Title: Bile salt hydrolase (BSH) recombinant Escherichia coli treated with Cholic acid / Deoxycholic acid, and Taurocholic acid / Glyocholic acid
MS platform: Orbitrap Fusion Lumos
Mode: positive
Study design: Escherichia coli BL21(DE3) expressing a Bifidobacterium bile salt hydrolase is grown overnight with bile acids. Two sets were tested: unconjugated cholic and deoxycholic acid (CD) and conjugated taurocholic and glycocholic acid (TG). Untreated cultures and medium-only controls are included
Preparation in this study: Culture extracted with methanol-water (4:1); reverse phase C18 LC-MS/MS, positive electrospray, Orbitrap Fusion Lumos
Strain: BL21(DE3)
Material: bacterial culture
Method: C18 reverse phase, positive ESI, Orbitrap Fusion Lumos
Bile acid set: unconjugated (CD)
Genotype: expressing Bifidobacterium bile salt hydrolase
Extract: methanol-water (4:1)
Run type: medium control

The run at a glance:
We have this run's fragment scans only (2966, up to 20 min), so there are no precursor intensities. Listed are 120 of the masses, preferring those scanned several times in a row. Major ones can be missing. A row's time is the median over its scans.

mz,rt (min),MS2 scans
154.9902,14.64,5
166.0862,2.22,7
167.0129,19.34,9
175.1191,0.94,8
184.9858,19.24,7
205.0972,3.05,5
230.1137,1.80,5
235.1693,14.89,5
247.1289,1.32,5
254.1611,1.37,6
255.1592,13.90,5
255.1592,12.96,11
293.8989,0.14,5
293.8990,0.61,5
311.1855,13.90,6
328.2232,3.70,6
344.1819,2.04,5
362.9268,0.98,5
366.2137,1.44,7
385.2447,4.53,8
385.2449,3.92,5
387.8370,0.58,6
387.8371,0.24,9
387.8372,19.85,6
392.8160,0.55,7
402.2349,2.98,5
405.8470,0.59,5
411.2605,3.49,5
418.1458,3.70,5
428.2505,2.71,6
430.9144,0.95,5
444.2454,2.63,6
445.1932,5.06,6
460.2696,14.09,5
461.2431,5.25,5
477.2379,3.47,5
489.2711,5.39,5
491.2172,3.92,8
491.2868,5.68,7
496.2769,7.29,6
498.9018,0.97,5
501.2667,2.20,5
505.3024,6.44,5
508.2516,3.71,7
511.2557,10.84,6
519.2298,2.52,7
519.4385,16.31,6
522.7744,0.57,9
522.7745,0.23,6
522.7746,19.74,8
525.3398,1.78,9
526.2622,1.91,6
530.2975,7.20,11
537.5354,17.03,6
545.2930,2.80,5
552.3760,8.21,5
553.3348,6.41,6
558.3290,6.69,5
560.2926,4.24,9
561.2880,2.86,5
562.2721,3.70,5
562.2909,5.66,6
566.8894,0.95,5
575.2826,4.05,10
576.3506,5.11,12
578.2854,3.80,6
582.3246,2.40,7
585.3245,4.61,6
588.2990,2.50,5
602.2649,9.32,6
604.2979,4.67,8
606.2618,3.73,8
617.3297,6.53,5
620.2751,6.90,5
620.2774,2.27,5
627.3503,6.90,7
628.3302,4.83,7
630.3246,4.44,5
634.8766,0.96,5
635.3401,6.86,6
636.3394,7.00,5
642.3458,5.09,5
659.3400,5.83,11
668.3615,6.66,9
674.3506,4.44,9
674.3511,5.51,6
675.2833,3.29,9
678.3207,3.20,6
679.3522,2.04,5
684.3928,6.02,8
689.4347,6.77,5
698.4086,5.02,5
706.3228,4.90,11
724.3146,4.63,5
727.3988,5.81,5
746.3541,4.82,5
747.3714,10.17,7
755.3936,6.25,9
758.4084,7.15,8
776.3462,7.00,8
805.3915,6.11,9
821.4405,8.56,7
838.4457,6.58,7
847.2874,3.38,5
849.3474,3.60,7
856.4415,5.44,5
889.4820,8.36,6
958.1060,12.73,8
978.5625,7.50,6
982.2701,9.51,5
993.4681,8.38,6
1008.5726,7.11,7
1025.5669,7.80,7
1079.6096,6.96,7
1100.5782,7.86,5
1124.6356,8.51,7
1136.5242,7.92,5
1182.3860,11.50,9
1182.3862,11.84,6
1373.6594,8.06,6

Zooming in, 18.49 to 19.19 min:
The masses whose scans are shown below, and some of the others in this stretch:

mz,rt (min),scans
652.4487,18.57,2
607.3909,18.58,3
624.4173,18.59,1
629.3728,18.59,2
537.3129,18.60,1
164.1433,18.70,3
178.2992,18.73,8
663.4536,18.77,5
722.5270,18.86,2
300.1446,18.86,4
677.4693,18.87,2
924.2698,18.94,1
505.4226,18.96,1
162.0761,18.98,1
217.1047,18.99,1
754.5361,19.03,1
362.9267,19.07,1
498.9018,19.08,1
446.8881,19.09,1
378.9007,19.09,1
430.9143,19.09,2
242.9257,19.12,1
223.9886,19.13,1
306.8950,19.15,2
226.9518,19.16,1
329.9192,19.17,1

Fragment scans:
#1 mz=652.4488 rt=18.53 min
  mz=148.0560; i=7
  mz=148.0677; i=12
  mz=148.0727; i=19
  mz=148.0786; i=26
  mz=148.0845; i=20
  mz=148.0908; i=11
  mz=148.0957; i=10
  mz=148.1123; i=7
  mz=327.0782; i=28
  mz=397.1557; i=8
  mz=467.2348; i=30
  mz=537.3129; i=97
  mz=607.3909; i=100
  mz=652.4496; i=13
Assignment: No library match. No confident formula. Losses from the precursor: C2H7N to 607.3909. Small ions: 148.1123 C10H14N+.

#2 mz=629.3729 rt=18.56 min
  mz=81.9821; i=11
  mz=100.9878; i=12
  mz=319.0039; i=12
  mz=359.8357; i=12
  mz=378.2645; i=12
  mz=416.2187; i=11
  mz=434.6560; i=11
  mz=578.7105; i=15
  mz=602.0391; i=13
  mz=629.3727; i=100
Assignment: Composition C38H55NaO4P+; not identified further. Another ion of the same compound would help confirm this.

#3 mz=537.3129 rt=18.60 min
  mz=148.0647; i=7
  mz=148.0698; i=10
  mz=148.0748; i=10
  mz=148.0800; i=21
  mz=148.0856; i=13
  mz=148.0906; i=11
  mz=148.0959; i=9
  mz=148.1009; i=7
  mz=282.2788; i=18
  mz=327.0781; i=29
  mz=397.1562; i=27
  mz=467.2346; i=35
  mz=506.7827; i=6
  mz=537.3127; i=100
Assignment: Ion C33H46O4P+, likely [M+H]+ of C33H45O4P; structure open.

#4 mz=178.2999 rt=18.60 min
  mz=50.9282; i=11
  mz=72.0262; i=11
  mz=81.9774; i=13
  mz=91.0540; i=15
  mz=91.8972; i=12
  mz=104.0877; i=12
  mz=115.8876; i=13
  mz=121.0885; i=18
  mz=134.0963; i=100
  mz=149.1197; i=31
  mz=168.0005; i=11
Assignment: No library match. No confident formula.

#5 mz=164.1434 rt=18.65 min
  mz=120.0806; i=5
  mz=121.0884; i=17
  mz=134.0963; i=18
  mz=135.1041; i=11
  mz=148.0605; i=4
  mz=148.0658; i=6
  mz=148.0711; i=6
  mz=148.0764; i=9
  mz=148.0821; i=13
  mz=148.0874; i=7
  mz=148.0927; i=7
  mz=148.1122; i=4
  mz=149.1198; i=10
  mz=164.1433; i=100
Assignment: Composition C11H18N+; not identified further.

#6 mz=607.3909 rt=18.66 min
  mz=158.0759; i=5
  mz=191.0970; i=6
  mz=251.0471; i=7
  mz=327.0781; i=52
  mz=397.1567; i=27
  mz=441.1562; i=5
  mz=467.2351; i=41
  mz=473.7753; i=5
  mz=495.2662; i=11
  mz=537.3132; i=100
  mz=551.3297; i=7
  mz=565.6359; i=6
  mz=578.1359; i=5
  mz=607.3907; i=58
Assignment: Ion C38H56O4P+, likely [M+H]+ of C38H55O4P; structure open.
Ranked candidates for C38H55O4P [M+H]+: CCC(C)(C)c1ccc(OP(=O)(Oc2ccccc2)Oc2ccc(C(C)(C)CC)cc2C(C)(C)CC)c(C(C)(C)CC)c1 (in silico), p=10% | CCC(C)(C)c1ccc(OP(=O)(Oc2ccc(C(C)(C)CC)cc2)Oc2ccc(C(C)(C)CC)cc2C(C)(C)CC)cc1 (in silico), p=6% | not listed, p=84%
Peaks: m/z 607.3907 C38H56O4P+ precursor | m/z 537.3132 C33H46O4P+ | m/z 495.2662 C30H40O4P+ | m/z 467.2351 C28H36O4P+ | m/z 397.1567 C23H26O4P+ | m/z 327.0781 C18H16O4P+ | m/z 251.0471 C12H12O4P+

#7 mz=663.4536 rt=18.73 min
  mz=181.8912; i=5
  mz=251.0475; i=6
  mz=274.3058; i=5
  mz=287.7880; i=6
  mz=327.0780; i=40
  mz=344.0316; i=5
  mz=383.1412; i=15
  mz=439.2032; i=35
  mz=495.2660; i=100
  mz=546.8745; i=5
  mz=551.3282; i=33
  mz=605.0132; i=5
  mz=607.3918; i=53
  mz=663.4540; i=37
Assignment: [M+H]+ of C42H63O4P, probably Tris(2,4-di-tert-butylphenyl)phosphate, CC(C)(C)c1ccc(OP(=O)(Oc2ccc(C(C)(C)C)cc2C(C)(C)C)Oc2ccc(C(C)(C)C)cc2C(C)(C)C)c(C(C)(C)C)c1. Likely class: Organic phosphoric acids and derivatives.
Ranked candidates for C42H63O4P [M+H]+: Tris(2,4-di-tert-butylphenyl)phosphate, CC(C)(C)c1ccc(OP(=O)(Oc2ccc(C(C)(C)C)cc2C(C)(C)C)Oc2ccc(C(C)(C)C)cc2C(C)(C)C)c(C(C)(C)C)c1, p=76% | tris(3,5-ditert-butylphenyl) phosphate, CC(C)(C)c1cc(OP(=O)(Oc2cc(C(C)(C)C)cc(C(C)(C)C)c2)Oc2cc(C(C)(C)C)cc(C(C)(C)C)c2)cc(C(C)(C)C)c1, p=4% | not listed, p=20%
Peaks: m/z 663.4540 C42H64O4P+ precursor | m/z 607.3918 C38H56O4P+ | m/z 551.3282 C34H48O4P+ | m/z 495.2660 C30H40O4P+ | m/z 439.2032 C26H32O4P+ | m/z 383.1412 C22H24O4P+ | m/z 327.0780 C18H16O4P+ | m/z 251.0475 C12H12O4P+

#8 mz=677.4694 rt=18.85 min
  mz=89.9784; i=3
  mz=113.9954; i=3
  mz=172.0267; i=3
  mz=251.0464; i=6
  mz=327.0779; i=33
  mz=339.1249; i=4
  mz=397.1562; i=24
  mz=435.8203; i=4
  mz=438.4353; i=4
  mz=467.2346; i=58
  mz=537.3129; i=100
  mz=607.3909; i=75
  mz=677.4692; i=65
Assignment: Tentative composition C43H66O4P+.
Ranked candidates for C43H65O4P [M+H]+: CCC(C)(C)c1ccc(OP(=O)(Oc2ccc(C(C)(C)CC)cc2C(C)(C)CC)Oc2ccc(C(C)(C)CC)cc2C(C)(C)CC)cc1 (in silico), p=17% | not listed, p=83%
Peaks: m/z 677.4692 C43H66O4P+ precursor | m/z 607.3909 C38H56O4P+ | m/z 537.3129 C33H46O4P+ | m/z 467.2346 C28H36O4P+ | m/z 397.1562 C23H26O4P+ | m/z 327.0779 C18H16O4P+ | m/z 251.0464 C12H12O4P+

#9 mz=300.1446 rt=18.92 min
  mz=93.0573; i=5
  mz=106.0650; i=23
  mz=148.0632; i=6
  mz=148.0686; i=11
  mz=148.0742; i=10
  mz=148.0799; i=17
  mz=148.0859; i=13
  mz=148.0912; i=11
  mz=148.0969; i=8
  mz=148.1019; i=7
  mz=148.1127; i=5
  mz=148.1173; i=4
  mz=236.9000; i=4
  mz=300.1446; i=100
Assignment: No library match. No confident formula. Small ions: 106.0650 C7H8N+.

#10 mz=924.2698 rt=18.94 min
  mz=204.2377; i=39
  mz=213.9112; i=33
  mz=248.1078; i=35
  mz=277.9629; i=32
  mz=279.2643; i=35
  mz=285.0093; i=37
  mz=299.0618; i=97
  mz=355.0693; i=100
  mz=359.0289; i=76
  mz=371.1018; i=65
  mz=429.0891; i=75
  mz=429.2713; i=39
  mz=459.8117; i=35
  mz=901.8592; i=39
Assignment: Reads as siloxane background ion. A better scan would help confirm this.

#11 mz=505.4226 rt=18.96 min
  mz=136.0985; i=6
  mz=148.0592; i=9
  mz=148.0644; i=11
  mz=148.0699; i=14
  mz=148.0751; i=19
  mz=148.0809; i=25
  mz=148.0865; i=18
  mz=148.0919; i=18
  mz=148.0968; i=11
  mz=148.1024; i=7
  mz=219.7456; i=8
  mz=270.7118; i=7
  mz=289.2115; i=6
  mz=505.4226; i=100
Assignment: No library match. No confident formula.

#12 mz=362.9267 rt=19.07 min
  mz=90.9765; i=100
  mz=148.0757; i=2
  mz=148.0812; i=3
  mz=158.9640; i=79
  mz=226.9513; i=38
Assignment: Reads as salt cluster ion.

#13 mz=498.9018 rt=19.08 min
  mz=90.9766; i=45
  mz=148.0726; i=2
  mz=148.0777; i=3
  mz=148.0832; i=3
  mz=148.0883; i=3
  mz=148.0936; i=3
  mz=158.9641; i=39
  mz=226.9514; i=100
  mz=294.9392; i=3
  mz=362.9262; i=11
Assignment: Reads as salt cluster ion.

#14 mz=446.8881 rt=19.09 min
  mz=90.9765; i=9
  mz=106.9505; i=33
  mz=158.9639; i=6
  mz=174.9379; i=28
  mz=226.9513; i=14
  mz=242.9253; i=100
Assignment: Reads as inorganic or metal-containing ion.

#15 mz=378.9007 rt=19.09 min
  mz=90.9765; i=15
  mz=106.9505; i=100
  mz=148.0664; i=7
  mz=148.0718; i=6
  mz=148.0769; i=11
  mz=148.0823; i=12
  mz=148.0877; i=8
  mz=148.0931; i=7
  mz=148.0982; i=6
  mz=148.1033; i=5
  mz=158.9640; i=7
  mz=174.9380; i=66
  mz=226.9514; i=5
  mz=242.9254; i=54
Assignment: Reads as inorganic or metal-containing ion.

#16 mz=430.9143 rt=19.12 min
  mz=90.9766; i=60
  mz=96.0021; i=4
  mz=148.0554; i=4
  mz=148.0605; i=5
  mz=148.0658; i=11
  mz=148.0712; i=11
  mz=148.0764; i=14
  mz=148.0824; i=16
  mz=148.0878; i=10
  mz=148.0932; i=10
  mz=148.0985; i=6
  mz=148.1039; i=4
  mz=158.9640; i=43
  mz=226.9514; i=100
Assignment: Reads as salt cluster ion.

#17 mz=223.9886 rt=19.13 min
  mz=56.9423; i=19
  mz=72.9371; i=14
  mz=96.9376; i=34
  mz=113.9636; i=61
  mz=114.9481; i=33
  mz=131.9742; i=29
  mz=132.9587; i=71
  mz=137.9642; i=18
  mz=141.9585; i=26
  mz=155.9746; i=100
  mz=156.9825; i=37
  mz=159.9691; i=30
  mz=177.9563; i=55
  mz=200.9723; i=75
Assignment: Reads as inorganic or metal-containing ion.

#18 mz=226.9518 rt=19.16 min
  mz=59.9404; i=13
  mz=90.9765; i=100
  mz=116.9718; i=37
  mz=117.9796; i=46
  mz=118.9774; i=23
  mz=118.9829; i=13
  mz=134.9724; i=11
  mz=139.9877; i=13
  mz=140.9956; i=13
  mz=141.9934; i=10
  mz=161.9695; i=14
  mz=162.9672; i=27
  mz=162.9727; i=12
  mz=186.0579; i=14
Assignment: Reads as salt cluster ion.

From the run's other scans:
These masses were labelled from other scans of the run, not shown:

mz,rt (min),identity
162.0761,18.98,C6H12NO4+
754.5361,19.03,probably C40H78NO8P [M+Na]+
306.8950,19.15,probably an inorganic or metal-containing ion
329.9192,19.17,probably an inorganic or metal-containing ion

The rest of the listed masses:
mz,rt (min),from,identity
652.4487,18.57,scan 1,unassigned
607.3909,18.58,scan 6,probably C38H55O4P [M+H]+
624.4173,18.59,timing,probably [M+NH4]+ of the molecule that gives 607.3909 (C38H55O4P)
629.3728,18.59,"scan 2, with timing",probably [M+Na]+ of the molecule that gives 607.3909 (C38H55O4P)
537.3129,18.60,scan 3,probably C33H45O4P [M+H]+
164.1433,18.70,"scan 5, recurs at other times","probably C11H18N+ (perhaps background, or a peak's tail)"
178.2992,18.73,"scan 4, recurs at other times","unassigned (perhaps background, or a peak's tail)"
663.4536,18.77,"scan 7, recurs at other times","likely Tris(2,4-di-tert-butylphenyl)phosphate, C42H63O4P [M+H]+, usually a lab contaminant (perhaps background, or a peak's tail)"
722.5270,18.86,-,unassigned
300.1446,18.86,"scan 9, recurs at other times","unassigned (perhaps background, or a peak's tail)"
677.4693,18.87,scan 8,tentatively C43H66O4P+
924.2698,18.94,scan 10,probably a siloxane background ion
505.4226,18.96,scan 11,unassigned
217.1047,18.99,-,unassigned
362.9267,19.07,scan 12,probably a salt cluster ion
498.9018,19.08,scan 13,probably a salt cluster ion
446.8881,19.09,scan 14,probably an inorganic or metal-containing ion
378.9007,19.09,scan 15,probably an inorganic or metal-containing ion
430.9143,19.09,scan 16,probably a salt cluster ion
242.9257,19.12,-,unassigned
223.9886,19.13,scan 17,probably an inorganic or metal-containing ion
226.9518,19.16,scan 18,probably a salt cluster ion

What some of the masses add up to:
- At 18.58 min, 3 masses probably come from one molecule, C38H55O4P: 607.3909 [M+H]+, 629.3728 [M+Na]+ and 624.4173 [M+NH4]+.